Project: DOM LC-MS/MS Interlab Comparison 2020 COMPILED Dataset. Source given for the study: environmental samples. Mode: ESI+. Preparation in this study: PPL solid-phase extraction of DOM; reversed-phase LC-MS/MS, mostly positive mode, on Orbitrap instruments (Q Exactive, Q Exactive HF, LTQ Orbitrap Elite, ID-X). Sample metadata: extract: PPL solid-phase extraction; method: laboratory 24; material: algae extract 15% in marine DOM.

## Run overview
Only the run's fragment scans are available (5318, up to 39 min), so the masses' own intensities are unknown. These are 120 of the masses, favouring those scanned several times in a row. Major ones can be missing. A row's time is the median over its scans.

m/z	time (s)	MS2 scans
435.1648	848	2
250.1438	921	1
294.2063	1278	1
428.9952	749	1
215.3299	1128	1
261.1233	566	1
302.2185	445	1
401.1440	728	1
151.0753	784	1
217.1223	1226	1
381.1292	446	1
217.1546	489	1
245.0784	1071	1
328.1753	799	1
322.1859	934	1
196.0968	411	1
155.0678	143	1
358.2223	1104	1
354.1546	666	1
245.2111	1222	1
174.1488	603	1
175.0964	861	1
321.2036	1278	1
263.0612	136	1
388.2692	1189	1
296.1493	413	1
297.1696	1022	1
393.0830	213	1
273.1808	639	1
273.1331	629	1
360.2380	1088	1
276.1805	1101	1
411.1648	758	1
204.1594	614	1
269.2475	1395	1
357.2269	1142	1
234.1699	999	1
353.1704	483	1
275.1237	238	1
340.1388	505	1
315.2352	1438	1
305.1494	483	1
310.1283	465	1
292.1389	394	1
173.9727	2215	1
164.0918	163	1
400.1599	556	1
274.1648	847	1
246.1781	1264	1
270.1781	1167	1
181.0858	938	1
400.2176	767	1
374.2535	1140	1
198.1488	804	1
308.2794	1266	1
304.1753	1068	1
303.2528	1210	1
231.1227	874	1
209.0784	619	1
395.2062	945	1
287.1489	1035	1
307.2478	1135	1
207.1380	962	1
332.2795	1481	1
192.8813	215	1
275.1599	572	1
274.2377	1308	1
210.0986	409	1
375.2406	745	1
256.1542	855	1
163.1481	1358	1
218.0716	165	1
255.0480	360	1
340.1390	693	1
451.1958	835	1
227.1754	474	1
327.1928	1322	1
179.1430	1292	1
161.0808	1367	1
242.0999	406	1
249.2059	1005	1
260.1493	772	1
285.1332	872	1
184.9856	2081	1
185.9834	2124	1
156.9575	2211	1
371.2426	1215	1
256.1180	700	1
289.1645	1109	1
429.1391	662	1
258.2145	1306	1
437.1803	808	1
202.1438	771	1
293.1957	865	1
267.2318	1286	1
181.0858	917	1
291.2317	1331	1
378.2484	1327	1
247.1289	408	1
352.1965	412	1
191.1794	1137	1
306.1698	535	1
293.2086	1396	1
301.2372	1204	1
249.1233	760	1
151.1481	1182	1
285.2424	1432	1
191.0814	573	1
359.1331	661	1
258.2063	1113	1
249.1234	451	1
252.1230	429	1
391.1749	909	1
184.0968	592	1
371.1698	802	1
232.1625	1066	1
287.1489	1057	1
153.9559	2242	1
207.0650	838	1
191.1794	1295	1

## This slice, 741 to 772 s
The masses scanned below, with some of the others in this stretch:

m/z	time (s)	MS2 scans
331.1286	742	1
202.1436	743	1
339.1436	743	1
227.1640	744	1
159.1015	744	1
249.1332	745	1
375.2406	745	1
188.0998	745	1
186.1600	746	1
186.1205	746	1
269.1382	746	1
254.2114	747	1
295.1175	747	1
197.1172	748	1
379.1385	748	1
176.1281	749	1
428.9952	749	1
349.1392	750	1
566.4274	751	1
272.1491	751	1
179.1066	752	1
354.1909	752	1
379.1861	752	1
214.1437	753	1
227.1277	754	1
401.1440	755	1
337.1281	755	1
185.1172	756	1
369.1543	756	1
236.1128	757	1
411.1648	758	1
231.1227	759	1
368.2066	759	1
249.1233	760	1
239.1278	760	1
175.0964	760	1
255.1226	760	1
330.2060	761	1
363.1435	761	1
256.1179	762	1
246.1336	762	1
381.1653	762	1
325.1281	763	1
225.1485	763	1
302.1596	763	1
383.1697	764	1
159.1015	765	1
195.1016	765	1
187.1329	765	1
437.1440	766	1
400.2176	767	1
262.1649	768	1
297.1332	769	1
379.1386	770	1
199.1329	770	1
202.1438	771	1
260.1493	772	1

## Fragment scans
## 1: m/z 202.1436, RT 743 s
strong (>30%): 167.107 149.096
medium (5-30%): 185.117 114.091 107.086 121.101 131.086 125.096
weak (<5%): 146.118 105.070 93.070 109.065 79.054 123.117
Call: Ion formula C10H20NO3+; adduct and structure open. (p = 1.00). Likely class: Lactones.
Peak formulas, by exact mass:
- m/z 107.086 C8H11+
- m/z 121.101 C9H13+
- m/z 125.096 C8H13O+ (loss of C2H7NO2)
- m/z 131.086 C10H11+
- m/z 149.096 C10H13O+ (loss of 2 H2O + NH3)
- m/z 167.107 C10H15O2+ (loss of H2O + NH3)
- m/z 185.117 C10H17O3+ (loss of NH3)

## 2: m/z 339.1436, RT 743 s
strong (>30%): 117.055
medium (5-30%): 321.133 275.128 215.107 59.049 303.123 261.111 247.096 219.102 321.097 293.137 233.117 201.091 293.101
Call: Ion C17H23O7+, likely [M+H]+ of C17H22O7; structure open. (p = 0.82).
Peak formulas, by exact mass:
- m/z 59.049 C3H7O+
- m/z 117.055 C5H9O3+
- m/z 201.091 C13H13O2+
- m/z 215.107 C14H15O2+
- m/z 219.102 C13H15O3+
- m/z 233.117 C14H17O3+
- m/z 247.096 C14H15O4+ (loss of C3H8O3)
- m/z 275.128 C16H19O4+ (loss of CH2O2 + H2O)
- m/z 303.123 C17H19O5+ (loss of 2 H2O)
- m/z 321.133 C17H21O6+ (loss of H2O)

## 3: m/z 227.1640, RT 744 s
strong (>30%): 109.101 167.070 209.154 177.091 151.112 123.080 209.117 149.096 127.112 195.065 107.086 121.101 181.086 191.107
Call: Ion formula C13H23O3+; adduct and structure open. (p = 0.98).
Peak formulas, by exact mass:
- m/z 107.086 C8H11+
- m/z 109.101 C8H13+
- m/z 121.101 C9H13+
- m/z 123.080 C8H11O+
- m/z 127.112 C8H15O+
- m/z 149.096 C10H13O+
- m/z 151.112 C10H15O+ (loss of C3H8O2)
- m/z 209.154 C13H21O2+ (loss of H2O)

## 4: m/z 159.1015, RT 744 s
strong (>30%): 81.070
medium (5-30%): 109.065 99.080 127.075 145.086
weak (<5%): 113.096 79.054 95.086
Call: Ion formula C8H15O3+; adduct and structure open. (p = 1.00).
Peak formulas, by exact mass:
- m/z 81.070 C6H9+ (loss of C2H6O3)
- m/z 99.080 C6H11O+ (loss of C2H4O2)
- m/z 109.065 C7H9O+
- m/z 127.075 C7H11O2+ (loss of CH4O)
- m/z 145.086 C7H13O3+ (loss of CH2)

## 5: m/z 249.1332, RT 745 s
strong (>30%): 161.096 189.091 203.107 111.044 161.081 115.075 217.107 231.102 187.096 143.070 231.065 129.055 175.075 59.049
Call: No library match. Formula: undetermined. Losses from the precursor: CH4O to 217.107. Small ions: 161.081 C7H13O4+, 143.070 C7H11O3+, 129.055 C6H9O3+, 115.075 C6H11O2+, 59.049 C3H7O+.

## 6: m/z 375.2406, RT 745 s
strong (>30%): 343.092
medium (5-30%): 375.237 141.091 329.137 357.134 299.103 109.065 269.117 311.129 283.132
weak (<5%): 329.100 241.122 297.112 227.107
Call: Likely calcium adduct ion: CaC16H37N3O4+. (p = 0.66)

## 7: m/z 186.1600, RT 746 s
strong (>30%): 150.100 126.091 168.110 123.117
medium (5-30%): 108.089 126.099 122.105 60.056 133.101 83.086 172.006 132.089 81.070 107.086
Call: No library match. Formula: undetermined. Small ions: 126.091 C7H12NO+, 83.086 C6H11+, 81.070 C6H9+.

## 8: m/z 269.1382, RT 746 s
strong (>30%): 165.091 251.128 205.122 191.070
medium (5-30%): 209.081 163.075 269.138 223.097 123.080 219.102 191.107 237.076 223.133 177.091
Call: Ion formula C14H21O5+; adduct and structure open. (p = 1.00).
Peak formulas, by exact mass:
- m/z 123.080 C8H11O+
- m/z 163.075 C10H11O2+
- m/z 165.091 C10H13O2+
- m/z 177.091 C11H13O2+ (loss of C3H8O3)
- m/z 191.070 C11H11O3+
- m/z 191.107 C12H15O2+ (loss of C2H6O3)
- m/z 205.122 C13H17O2+ (loss of CH2O2 + H2O)
- m/z 209.081 C11H13O4+ (loss of C3H8O)
- m/z 219.102 C13H15O3+
- m/z 223.097 C12H15O4+ (loss of C2H6O)
- m/z 223.133 C13H19O3+ (loss of CH2O2)
- m/z 251.128 C14H19O4+ (loss of H2O)
- m/z 269.138 C14H21O5+ (precursor)

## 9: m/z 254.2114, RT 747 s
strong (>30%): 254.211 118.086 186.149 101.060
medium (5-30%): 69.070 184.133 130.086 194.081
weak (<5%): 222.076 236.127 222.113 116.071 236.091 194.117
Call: Ion formula C15H28NO2+; adduct and structure open. (p = 1.00).
Peak formulas, by exact mass:
- m/z 69.070 C5H9+
- m/z 101.060 C5H9O2+
- m/z 116.071 C5H10NO2+
- m/z 118.086 C5H12NO2+
- m/z 130.086 C6H12NO2+
- m/z 184.133 C10H18NO2+ (loss of C5H10)
- m/z 186.149 C10H20NO2+ (loss of C5H8)
- m/z 254.211 C15H28NO2+ (precursor)

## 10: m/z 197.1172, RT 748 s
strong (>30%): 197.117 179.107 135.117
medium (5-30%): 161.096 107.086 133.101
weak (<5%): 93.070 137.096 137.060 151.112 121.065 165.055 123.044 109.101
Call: Level 2: Loliolide | C11H16O3 | [M+H]+ | CC1(C)CC(O)CC2(C)OC(=O)C=C12.
Peak formulas, by exact mass:
- m/z 93.070 C7H9+
- m/z 107.086 C8H11+ (loss of C3H6O3)
- m/z 109.101 C8H13+ (loss of C3H4O3)
- m/z 121.065 C8H9O+ (loss of C3H8O2)
- m/z 123.044 C7H7O2+ (loss of C4H10O)
- m/z 133.101 C10H13+ (loss of CH2O2 + H2O)
- m/z 135.117 C10H15+ (loss of CH2O3)
- m/z 137.060 C8H9O2+ (loss of C3H8O)
- m/z 137.096 C9H13O+ (loss of C2H4O2)
- m/z 151.112 C10H15O+ (loss of CH2O2)
- m/z 161.096 C11H13O+ (loss of 2 H2O)
- m/z 179.107 C11H15O2+ (loss of H2O)
- m/z 197.117 C11H17O3+ (precursor)

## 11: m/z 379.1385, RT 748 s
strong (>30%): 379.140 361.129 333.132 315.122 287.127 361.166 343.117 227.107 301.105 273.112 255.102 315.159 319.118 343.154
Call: Ion formula C19H23O8+; adduct and structure open. (p = 0.98).
Peak formulas, by exact mass:
- m/z 227.107 C15H15O2+
- m/z 255.102 C16H15O3+
- m/z 273.112 C16H17O4+
- m/z 287.127 C17H19O4+ (loss of C2H4O4)
- m/z 315.122 C18H19O5+ (loss of CH2O2 + H2O)
- m/z 319.118 C17H19O6+ (loss of C2H4O2)
- m/z 343.117 C19H19O6+ (loss of 2 H2O)
- m/z 361.129 C19H21O7+ (loss of H2O)
- m/z 379.140 C19H23O8+ (precursor)

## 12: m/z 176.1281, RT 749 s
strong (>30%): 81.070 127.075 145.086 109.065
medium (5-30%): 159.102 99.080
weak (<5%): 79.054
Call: Ion C8H18NO3+, likely [M+NH4]+ of C8H14O3; structure open. (p = 0.92).
Peak formulas, by exact mass:
- m/z 81.070 C6H9+
- m/z 99.080 C6H11O+ (loss of C2H7NO2)
- m/z 109.065 C7H9O+
- m/z 127.075 C7H11O2+
- m/z 145.086 C7H13O3+ (loss of CH5N)
- m/z 159.102 C8H15O3+ (loss of NH3)

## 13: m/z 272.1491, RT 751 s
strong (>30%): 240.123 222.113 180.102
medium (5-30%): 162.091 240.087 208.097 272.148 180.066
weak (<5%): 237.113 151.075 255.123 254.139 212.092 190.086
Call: Ion formula C13H22NO5+; adduct and structure open. (p = 1.00).
Peak formulas, by exact mass:
- m/z 162.091 C10H12NO+
- m/z 180.102 C10H14NO2+ (loss of C3H8O3)
- m/z 208.097 C11H14NO3+
- m/z 222.113 C12H16NO3+
- m/z 240.123 C12H18NO4+ (loss of CH4O)
- m/z 272.148 C13H22NO5+ (precursor)

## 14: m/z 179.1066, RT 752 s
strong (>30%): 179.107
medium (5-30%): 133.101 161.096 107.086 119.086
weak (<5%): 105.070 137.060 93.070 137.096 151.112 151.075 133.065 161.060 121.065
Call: Ion formula C11H15O2+; adduct and structure open. May be an in-source fragment. (p = 1.00).
Peak formulas, by exact mass:
- m/z 93.070 C7H9+ (loss of C4H6O2)
- m/z 105.070 C8H9+ (loss of C3H6O2)
- m/z 107.086 C8H11+ (loss of C3H4O2)
- m/z 119.086 C9H11+ (loss of C2H4O2)
- m/z 121.065 C8H9O+ (loss of C3H6O)
- m/z 133.065 C9H9O+ (loss of C2H6O)
- m/z 133.101 C10H13+ (loss of CH2O2)
- m/z 137.060 C8H9O2+ (loss of C3H6)
- m/z 137.096 C9H13O+ (loss of C2H2O)
- m/z 151.075 C9H11O2+ (loss of C2H4)
- m/z 151.112 C10H15O+ (loss of CO)
- m/z 161.096 C11H13O+ (loss of H2O)
- m/z 179.107 C11H15O2+ (precursor)

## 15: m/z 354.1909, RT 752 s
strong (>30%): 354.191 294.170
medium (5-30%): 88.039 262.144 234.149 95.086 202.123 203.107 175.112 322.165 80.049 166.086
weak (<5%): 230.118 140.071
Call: Ion C18H28NO6+, likely [M+H]+ of C18H27NO6; structure open. (p = 0.97).
Chance of each structure for C18H27NO6 [M+H]+:
- COC(=O)CC1C(C(C)=CC=CC(C)C(=O)OC)CNC1C(=O)OC (in silico), p=0.14
- something else, p=0.86
Peak formulas, by exact mass:
- m/z 80.049 C5H6N+
- m/z 88.039 C3H6NO2+
- m/z 95.086 C7H11+
- m/z 140.071 C7H10NO2+
- m/z 166.086 C9H12NO2+
- m/z 175.112 C12H15O+
- m/z 202.123 C13H16NO+
- m/z 203.107 C13H15O2+
- m/z 234.149 C14H20NO2+
- m/z 262.144 C15H20NO3+ (loss of C3H8O3)
- m/z 294.170 C16H24NO4+ (loss of C2H4O2)
- m/z 322.165 C17H24NO5+ (loss of CH4O)
- m/z 354.191 C18H28NO6+ (precursor)

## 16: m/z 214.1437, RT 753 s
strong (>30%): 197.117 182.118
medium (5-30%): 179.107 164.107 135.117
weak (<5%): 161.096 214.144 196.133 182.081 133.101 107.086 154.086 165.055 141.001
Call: Ion formula C11H20NO3+; adduct and structure open. (p = 1.00).
Peak formulas, by exact mass:
- m/z 135.117 C10H15+ (loss of CH5NO3)
- m/z 164.107 C10H14NO+
- m/z 179.107 C11H15O2+ (loss of H2O + NH3)
- m/z 182.118 C10H16NO2+ (loss of CH4O)
- m/z 197.117 C11H17O3+ (loss of NH3)
- m/z 214.144 C11H20NO3+ (precursor)

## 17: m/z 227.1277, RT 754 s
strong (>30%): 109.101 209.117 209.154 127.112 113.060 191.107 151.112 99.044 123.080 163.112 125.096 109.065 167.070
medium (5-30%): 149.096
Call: Ion C12H19O4+, likely [M+H]+ of C12H18O4; structure open. (p = 0.83).
Chance of each structure for C12H18O4 [M+H]+:
- [(2E,6E)-8-acetyloxyocta-2,6-dienyl] acetate, CC(=O)OCC=CCCC=CCOC(C)=O, p=0.06
- 3,7-Dimethyl-2E,6E-decadien-1,10-dioic acid, CC(=CC(=O)O)CCC=C(C)CCC(=O)O, p=0.04
- something else, p=0.90
Peak formulas, by exact mass:
- m/z 99.044 C5H7O2+
- m/z 109.065 C7H9O+
- m/z 109.101 C8H13+
- m/z 113.060 C6H9O2+
- m/z 123.080 C8H11O+
- m/z 125.096 C8H13O+
- m/z 127.112 C8H15O+
- m/z 149.096 C10H13O+ (loss of C2H6O3)
- m/z 151.112 C10H15O+ (loss of C2H4O3)
- m/z 163.112 C11H15O+ (loss of CH2O2 + H2O)
- m/z 167.070 C9H11O3+ (loss of C3H8O)
- m/z 191.107 C12H15O2+ (loss of 2 H2O)
- m/z 209.117 C12H17O3+ (loss of H2O)

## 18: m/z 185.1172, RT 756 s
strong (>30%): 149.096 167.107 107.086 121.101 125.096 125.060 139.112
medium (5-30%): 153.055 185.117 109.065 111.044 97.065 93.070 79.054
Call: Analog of Loliolide (CC1(C)CC(O)CC2(C)OC(=O)C=C12); mass difference -12.0000, -C. Ion C10H17O3+, neutral C10H16O3. Treat the relationship as a lead only.
Peak formulas, by exact mass:
- m/z 79.054 C6H7+
- m/z 93.070 C7H9+ (loss of C3H8O3)
- m/z 97.065 C6H9O+ (loss of C4H8O2)
- m/z 107.086 C8H11+ (loss of C2H6O3)
- m/z 109.065 C7H9O+ (loss of C3H8O2)
- m/z 111.044 C6H7O2+ (loss of C4H10O)
- m/z 121.101 C9H13+ (loss of CH2O2 + H2O)
- m/z 125.060 C7H9O2+ (loss of C3H8O)
- m/z 125.096 C8H13O+ (loss of C2H4O2)
- m/z 139.112 C9H15O+ (loss of CH2O2)
- m/z 149.096 C10H13O+ (loss of 2 H2O)
- m/z 167.107 C10H15O2+ (loss of H2O)
- m/z 185.117 C10H17O3+ (precursor)

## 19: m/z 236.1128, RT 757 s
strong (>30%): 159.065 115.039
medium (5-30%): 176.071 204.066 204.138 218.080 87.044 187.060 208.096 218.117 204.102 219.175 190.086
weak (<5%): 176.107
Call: Ion formula C9H18NO6+; adduct and structure open. (p = 0.98).
Chance of each structure for C9H14O6 [M+NH4]+:
- triacetin, CC(=O)OCC(COC(C)=O)OC(C)=O, p=0.18
- something else, p=0.82
Peak formulas, by exact mass:
- m/z 87.044 C4H7O2+
- m/z 115.039 C5H7O3+
- m/z 159.065 C7H11O4+ (loss of C2H7NO2)
- m/z 187.060 C8H11O5+

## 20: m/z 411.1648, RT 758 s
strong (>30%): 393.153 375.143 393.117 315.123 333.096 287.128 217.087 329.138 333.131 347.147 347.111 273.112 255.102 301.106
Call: Ion C20H27O9+, likely [M+H]+ of C20H26O9; structure open. (p = 0.95).
Peak formulas, by exact mass:
- m/z 217.087 C13H13O3+
- m/z 273.112 C16H17O4+
- m/z 287.128 C17H19O4+
- m/z 301.106 C17H17O5+
- m/z 315.123 C18H19O5+
- m/z 329.138 C19H21O5+
- m/z 333.096 C17H17O7+
- m/z 375.143 C20H23O7+ (loss of 2 H2O)

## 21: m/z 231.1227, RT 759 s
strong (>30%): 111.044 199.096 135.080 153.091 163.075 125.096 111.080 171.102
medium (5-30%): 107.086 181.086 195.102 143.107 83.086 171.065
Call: Ion C11H19O5+, likely [M+H]+ of C11H18O5; structure open. (p = 0.87).
Peak formulas, by exact mass:
- m/z 83.086 C6H11+
- m/z 107.086 C8H11+
- m/z 111.044 C6H7O2+
- m/z 111.080 C7H11O+
- m/z 125.096 C8H13O+
- m/z 135.080 C9H11O+
- m/z 143.107 C8H15O2+ (loss of C3H4O3)
- m/z 153.091 C9H13O2+ (loss of C2H6O3)
- m/z 163.075 C10H11O2+
- m/z 171.065 C8H11O4+ (loss of C3H8O)
- m/z 171.102 C9H15O3+ (loss of C2H4O2)
- m/z 181.086 C10H13O3+
- m/z 195.102 C11H15O3+ (loss of 2 H2O)
- m/z 199.096 C10H15O4+ (loss of CH4O)

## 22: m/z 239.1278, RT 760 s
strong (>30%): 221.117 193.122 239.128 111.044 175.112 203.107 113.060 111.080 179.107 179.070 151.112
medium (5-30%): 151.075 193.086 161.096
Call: Ion formula C13H19O4+; adduct and structure open. (p = 1.00).
Peak formulas, by exact mass:
- m/z 111.044 C6H7O2+
- m/z 111.080 C7H11O+
- m/z 113.060 C6H9O2+
- m/z 151.075 C9H11O2+ (loss of C4H8O2)
- m/z 151.112 C10H15O+ (loss of C3H4O3)
- m/z 161.096 C11H13O+ (loss of C2H6O3)
- m/z 175.112 C12H15O+ (loss of CH2O2 + H2O)
- m/z 179.070 C10H11O3+ (loss of C3H8O)
- m/z 179.107 C11H15O2+ (loss of C2H4O2)
- m/z 193.086 C11H13O3+ (loss of C2H6O)
- m/z 193.122 C12H17O2+ (loss of CH2O2)
- m/z 203.107 C13H15O2+ (loss of 2 H2O)
- m/z 221.117 C13H17O3+ (loss of H2O)
- m/z 239.128 C13H19O4+ (precursor)

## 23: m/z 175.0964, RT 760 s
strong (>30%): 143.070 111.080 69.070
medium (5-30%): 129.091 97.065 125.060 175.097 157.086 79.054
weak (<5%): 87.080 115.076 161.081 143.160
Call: Ion formula C8H15O4+; adduct and structure open. (p = 1.00).
Peak formulas, by exact mass:
- m/z 69.070 C5H9+
- m/z 79.054 C6H7+
- m/z 87.080 C5H11O+ (loss of C3H4O3)
- m/z 97.065 C6H9O+ (loss of C2H6O3)
- m/z 111.080 C7H11O+ (loss of CH2O2 + H2O)
- m/z 125.060 C7H9O2+
- m/z 129.091 C7H13O2+ (loss of CH2O2)
- m/z 143.070 C7H11O3+ (loss of CH4O)
- m/z 157.086 C8H13O3+ (loss of H2O)
- m/z 175.097 C8H15O4+ (precursor)

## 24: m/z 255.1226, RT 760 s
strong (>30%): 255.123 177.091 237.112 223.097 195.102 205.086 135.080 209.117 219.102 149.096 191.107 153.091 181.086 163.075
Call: Ion formula C13H19O5+; adduct and structure open. (p = 1.00).
Peak formulas, by exact mass:
- m/z 135.080 C9H11O+
- m/z 149.096 C10H13O+
- m/z 153.091 C9H13O2+
- m/z 163.075 C10H11O2+ (loss of C3H8O3)
- m/z 177.091 C11H13O2+ (loss of C2H6O3)
- m/z 181.086 C10H13O3+ (loss of C3H6O2)
- m/z 191.107 C12H15O2+ (loss of CH2O2 + H2O)
- m/z 195.102 C11H15O3+ (loss of C2H4O2)
- m/z 205.086 C12H13O3+
- m/z 209.117 C12H17O3+ (loss of CH2O2)
- m/z 219.102 C13H15O3+ (loss of 2 H2O)
- m/z 223.097 C12H15O4+ (loss of CH4O)
- m/z 237.112 C13H17O4+ (loss of H2O)
- m/z 255.123 C13H19O5+ (precursor)

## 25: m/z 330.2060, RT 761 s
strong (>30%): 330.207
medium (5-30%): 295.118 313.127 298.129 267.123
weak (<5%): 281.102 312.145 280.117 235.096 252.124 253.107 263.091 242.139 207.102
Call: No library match. Formula: undetermined.

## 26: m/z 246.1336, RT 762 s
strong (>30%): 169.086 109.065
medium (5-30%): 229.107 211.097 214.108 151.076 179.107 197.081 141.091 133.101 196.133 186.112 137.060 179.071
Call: Ion formula C11H20NO5+; adduct and structure open. (p = 1.00).
Peak formulas, by exact mass:
- m/z 109.065 C7H9O+
- m/z 133.101 C10H13+
- m/z 137.060 C8H9O2+
- m/z 141.091 C8H13O2+
- m/z 151.076 C9H11O2+
- m/z 169.086 C9H13O3+ (loss of C2H7NO2)
- m/z 179.071 C10H11O3+
- m/z 186.112 C9H16NO3+ (loss of C2H4O2)
- m/z 197.081 C10H13O4+
- m/z 211.097 C11H15O4+ (loss of H2O + NH3)
- m/z 214.108 C10H16NO4+ (loss of CH4O)
- m/z 229.107 C11H17O5+ (loss of NH3)

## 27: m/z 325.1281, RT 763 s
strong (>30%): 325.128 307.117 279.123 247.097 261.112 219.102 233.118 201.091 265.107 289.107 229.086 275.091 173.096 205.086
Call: Ion C16H21O7+, likely [M+H]+ of C16H20O7; structure open. (p = 0.88).
Peak formulas, by exact mass:
- m/z 173.096 C12H13O+
- m/z 201.091 C13H13O2+
- m/z 205.086 C12H13O3+
- m/z 219.102 C13H15O3+
- m/z 229.086 C14H13O3+
- m/z 233.118 C14H17O3+ (loss of C2H4O4)
- m/z 247.097 C14H15O4+ (loss of C2H6O3)
- m/z 261.112 C15H17O4+ (loss of CH2O2 + H2O)
- m/z 265.107 C14H17O5+ (loss of C2H4O2)
- m/z 275.091 C15H15O5+
- m/z 279.123 C15H19O5+ (loss of CH2O2)
- m/z 289.107 C16H17O5+ (loss of 2 H2O)
- m/z 307.117 C16H19O6+ (loss of H2O)
- m/z 325.128 C16H21O7+ (precursor)

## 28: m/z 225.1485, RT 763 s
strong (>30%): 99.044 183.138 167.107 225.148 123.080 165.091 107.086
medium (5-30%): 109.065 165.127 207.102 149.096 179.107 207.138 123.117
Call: Ion formula C13H21O3+; adduct and structure open. (p = 1.00).
Peak formulas, by exact mass:
- m/z 99.044 C5H7O2+
- m/z 107.086 C8H11+
- m/z 109.065 C7H9O+
- m/z 123.080 C8H11O+
- m/z 123.117 C9H15+
- m/z 149.096 C10H13O+ (loss of C3H8O2)
- m/z 165.091 C10H13O2+ (loss of C3H8O)
- m/z 165.127 C11H17O+ (loss of C2H4O2)
- m/z 167.107 C10H15O2+ (loss of C3H6O)
- m/z 179.107 C11H15O2+ (loss of C2H6O)
- m/z 183.138 C11H19O2+ (loss of C2H2O)
- m/z 207.138 C13H19O2+ (loss of H2O)
- m/z 225.148 C13H21O3+ (precursor)

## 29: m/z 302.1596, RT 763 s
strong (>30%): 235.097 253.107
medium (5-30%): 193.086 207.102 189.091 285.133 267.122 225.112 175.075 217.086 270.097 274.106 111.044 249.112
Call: Ion C14H24NO6+, likely [M+NH4]+ of C14H20O6; structure open. (p = 0.98).
Peak formulas, by exact mass:
- m/z 111.044 C6H7O2+
- m/z 175.075 C11H11O2+
- m/z 189.091 C12H13O2+
- m/z 193.086 C11H13O3+
- m/z 207.102 C12H15O3+
- m/z 217.086 C13H13O3+
- m/z 225.112 C12H17O4+ (loss of C2H7NO2)
- m/z 235.097 C13H15O4+
- m/z 249.112 C14H17O4+ (loss of 2 H2O + NH3)
- m/z 253.107 C13H17O5+
- m/z 267.122 C14H19O5+ (loss of H2O + NH3)
- m/z 285.133 C14H21O6+ (loss of NH3)

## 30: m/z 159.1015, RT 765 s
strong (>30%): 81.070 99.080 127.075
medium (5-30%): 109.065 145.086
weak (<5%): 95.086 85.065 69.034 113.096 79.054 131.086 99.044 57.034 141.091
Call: Ion C8H15O3+, likely [M+H]+ of C8H14O3; structure open. (p = 0.97).
Peak formulas, by exact mass:
- m/z 81.070 C6H9+ (loss of C2H6O3)
- m/z 99.080 C6H11O+ (loss of C2H4O2)
- m/z 109.065 C7H9O+
- m/z 127.075 C7H11O2+ (loss of CH4O)
- m/z 145.086 C7H13O3+ (loss of CH2)

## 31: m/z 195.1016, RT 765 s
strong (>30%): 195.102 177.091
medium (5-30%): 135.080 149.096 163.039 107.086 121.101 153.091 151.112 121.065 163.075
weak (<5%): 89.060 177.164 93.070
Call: Ion formula C11H15O3+; adduct and structure open. (p = 1.00).
Peak formulas, by exact mass:
- m/z 93.070 C7H9+
- m/z 107.086 C8H11+ (loss of C3H4O3)
- m/z 121.065 C8H9O+ (loss of C3H6O2)
- m/z 121.101 C9H13+ (loss of C2H2O3)
- m/z 135.080 C9H11O+ (loss of C2H4O2)
- m/z 149.096 C10H13O+ (loss of CH2O2)
- m/z 151.112 C10H15O+ (loss of CO2)
- m/z 153.091 C9H13O2+ (loss of C2H2O)
- m/z 163.075 C10H11O2+ (loss of CH4O)
- m/z 177.091 C11H13O2+ (loss of H2O)
- m/z 195.102 C11H15O3+ (precursor)

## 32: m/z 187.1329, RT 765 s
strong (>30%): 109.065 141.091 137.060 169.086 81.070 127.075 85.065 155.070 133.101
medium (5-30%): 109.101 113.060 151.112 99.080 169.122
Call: Ion C10H19O3+, likely [M+H]+ of C10H18O3; structure open. (p = 0.90).
Peak formulas, by exact mass:
- m/z 81.070 C6H9+
- m/z 85.065 C5H9O+
- m/z 99.080 C6H11O+ (loss of C4H8O2)
- m/z 109.065 C7H9O+
- m/z 109.101 C8H13+ (loss of C2H6O3)
- m/z 113.060 C6H9O2+ (loss of C4H10O)
- m/z 127.075 C7H11O2+ (loss of C3H8O)
- m/z 133.101 C10H13+ (loss of 3 H2O)
- m/z 141.091 C8H13O2+ (loss of C2H6O)
- m/z 151.112 C10H15O+ (loss of 2 H2O)
- m/z 169.122 C10H17O2+ (loss of H2O)

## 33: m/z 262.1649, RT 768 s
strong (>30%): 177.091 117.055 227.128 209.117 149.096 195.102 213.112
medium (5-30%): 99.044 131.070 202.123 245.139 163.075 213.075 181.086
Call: Ion C12H24NO5+, likely [M+NH4]+ of C12H20O5; structure open. (p = 0.99).
Peak formulas, by exact mass:
- m/z 99.044 C5H7O2+
- m/z 117.055 C5H9O3+
- m/z 131.070 C6H11O3+
- m/z 149.096 C10H13O+
- m/z 163.075 C10H11O2+
- m/z 177.091 C11H13O2+
- m/z 181.086 C10H13O3+
- m/z 195.102 C11H15O3+
- m/z 209.117 C12H17O3+ (loss of 2 H2O + NH3)
- m/z 213.112 C11H17O4+
- m/z 227.128 C12H19O4+ (loss of H2O + NH3)
- m/z 245.139 C12H21O5+ (loss of NH3)

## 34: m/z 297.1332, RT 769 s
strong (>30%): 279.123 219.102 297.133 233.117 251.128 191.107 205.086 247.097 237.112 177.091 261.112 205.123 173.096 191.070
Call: Ion C15H21O6+, likely [M+H]+ of C15H20O6; structure open. (p = 0.93).
Peak formulas, by exact mass:
- m/z 173.096 C12H13O+
- m/z 177.091 C11H13O2+
- m/z 191.070 C11H11O3+
- m/z 191.107 C12H15O2+
- m/z 205.086 C12H13O3+ (loss of C3H8O3)
- m/z 205.123 C13H17O2+ (loss of C2H4O4)
- m/z 219.102 C13H15O3+ (loss of C2H6O3)
- m/z 233.117 C14H17O3+ (loss of CH2O2 + H2O)
- m/z 237.112 C13H17O4+ (loss of C2H4O2)
- m/z 247.097 C14H15O4+
- m/z 251.128 C14H19O4+ (loss of CH2O2)
- m/z 261.112 C15H17O4+ (loss of 2 H2O)
- m/z 279.123 C15H19O5+ (loss of H2O)
- m/z 297.133 C15H21O6+ (precursor)

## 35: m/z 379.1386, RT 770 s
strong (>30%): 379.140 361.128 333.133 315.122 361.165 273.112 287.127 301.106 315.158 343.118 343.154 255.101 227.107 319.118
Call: Ion formula C19H23O8+; adduct and structure open. (p = 0.99).
Chance of each structure for C19H22O8 [M+H]+:
- C=C(C)C1C(O)C2OC(=O)C34OC5OC(=O)CC51C23C(O)C1OCC(C)C14, p=0.06
- C=C(C)C1CC2OC(=O)C34OC5OC(=O)CC51C23C(O)C1OCC(C)C14O, p=0.04
- something else, p=0.90
Peak formulas, by exact mass:
- m/z 227.107 C15H15O2+
- m/z 255.101 C16H15O3+
- m/z 273.112 C16H17O4+
- m/z 287.127 C17H19O4+ (loss of C2H4O4)
- m/z 315.122 C18H19O5+ (loss of CH2O2 + H2O)
- m/z 319.118 C17H19O6+ (loss of C2H4O2)
- m/z 333.133 C18H21O6+ (loss of CH2O2)
- m/z 343.118 C19H19O6+ (loss of 2 H2O)
- m/z 361.128 C19H21O7+ (loss of H2O)
- m/z 379.140 C19H23O8+ (precursor)

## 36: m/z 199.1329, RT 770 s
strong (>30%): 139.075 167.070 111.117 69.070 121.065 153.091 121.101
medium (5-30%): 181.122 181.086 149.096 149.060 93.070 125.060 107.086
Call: Ion formula C11H19O3+; adduct and structure open. (p = 1.00).
Peak formulas, by exact mass:
- m/z 69.070 C5H9+
- m/z 93.070 C7H9+
- m/z 107.086 C8H11+ (loss of C3H8O3)
- m/z 111.117 C8H15+ (loss of C3H4O3)
- m/z 121.065 C8H9O+
- m/z 121.101 C9H13+ (loss of C2H6O3)
- m/z 125.060 C7H9O2+ (loss of C4H10O)
- m/z 139.075 C8H11O2+ (loss of C3H8O)
- m/z 149.096 C10H13O+
- m/z 153.091 C9H13O2+ (loss of C2H6O)
- m/z 181.122 C11H17O2+ (loss of H2O)

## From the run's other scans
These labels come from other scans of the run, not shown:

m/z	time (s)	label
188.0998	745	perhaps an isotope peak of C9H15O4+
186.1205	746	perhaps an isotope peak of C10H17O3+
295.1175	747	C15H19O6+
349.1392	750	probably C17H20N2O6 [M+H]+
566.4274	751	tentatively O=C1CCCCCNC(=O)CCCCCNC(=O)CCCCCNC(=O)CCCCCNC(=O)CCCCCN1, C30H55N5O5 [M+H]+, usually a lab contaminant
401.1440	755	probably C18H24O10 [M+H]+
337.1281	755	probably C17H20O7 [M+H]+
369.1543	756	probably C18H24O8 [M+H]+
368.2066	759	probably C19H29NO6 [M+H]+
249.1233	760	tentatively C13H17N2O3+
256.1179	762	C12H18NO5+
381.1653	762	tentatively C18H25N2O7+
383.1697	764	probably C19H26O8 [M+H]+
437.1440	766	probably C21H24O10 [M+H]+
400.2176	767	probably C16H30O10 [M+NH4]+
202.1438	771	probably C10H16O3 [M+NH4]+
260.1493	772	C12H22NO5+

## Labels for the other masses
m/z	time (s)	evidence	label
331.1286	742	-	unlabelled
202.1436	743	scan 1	C10H20NO3+
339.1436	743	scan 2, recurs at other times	probably C17H22O7 [M+H]+ (perhaps background, or a peak's tail)
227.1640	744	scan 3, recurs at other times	C13H23O3+ (perhaps background, or a peak's tail)
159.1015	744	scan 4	C8H15O3+
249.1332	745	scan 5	unlabelled
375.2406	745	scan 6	probably a calcium adduct ion
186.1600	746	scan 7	unlabelled
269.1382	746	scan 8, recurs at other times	C14H21O5+ (perhaps background, or a peak's tail)
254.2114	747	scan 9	C15H28NO2+
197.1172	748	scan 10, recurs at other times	putatively Loliolide, C11H16O3 [M+H]+ (perhaps background, or a peak's tail)
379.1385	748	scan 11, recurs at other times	C19H23O8+ (perhaps background, or a peak's tail)
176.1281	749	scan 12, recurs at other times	probably C8H14O3 [M+NH4]+ (perhaps background, or a peak's tail)
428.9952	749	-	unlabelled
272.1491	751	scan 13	C13H22NO5+
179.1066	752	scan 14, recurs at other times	C11H15O2+ (perhaps background, or a peak's tail)
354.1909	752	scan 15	probably C18H27NO6 [M+H]+
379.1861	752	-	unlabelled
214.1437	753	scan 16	C11H20NO3+
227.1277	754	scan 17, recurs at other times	probably C12H18O4 [M+H]+ (perhaps background, or a peak's tail)
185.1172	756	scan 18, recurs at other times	C10H17O3+ (perhaps background, or a peak's tail)
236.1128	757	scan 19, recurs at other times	C9H18NO6+ (perhaps background, or a peak's tail)
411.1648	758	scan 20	probably C20H26O9 [M+H]+
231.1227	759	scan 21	probably C11H18O5 [M+H]+
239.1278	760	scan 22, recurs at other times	C13H19O4+ (perhaps background, or a peak's tail)
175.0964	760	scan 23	C8H15O4+
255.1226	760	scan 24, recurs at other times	C13H19O5+ (perhaps background, or a peak's tail)
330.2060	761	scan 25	unlabelled
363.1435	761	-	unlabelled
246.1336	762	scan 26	C11H20NO5+
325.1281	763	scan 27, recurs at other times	probably C16H20O7 [M+H]+ (perhaps background, or a peak's tail)
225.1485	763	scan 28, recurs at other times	C13H21O3+ (perhaps background, or a peak's tail)
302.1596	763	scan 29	probably C14H20O6 [M+NH4]+
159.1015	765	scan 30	probably C8H14O3 [M+H]+
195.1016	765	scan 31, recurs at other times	C11H15O3+ (perhaps background, or a peak's tail)
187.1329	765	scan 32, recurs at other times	probably C10H18O3 [M+H]+ (perhaps background, or a peak's tail)
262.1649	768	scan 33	probably C12H20O5 [M+NH4]+
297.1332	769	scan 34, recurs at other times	probably C15H20O6 [M+H]+ (perhaps background, or a peak's tail)
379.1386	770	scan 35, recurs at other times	C19H23O8+ (perhaps background, or a peak's tail)
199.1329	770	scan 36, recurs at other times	C11H19O3+ (perhaps background, or a peak's tail)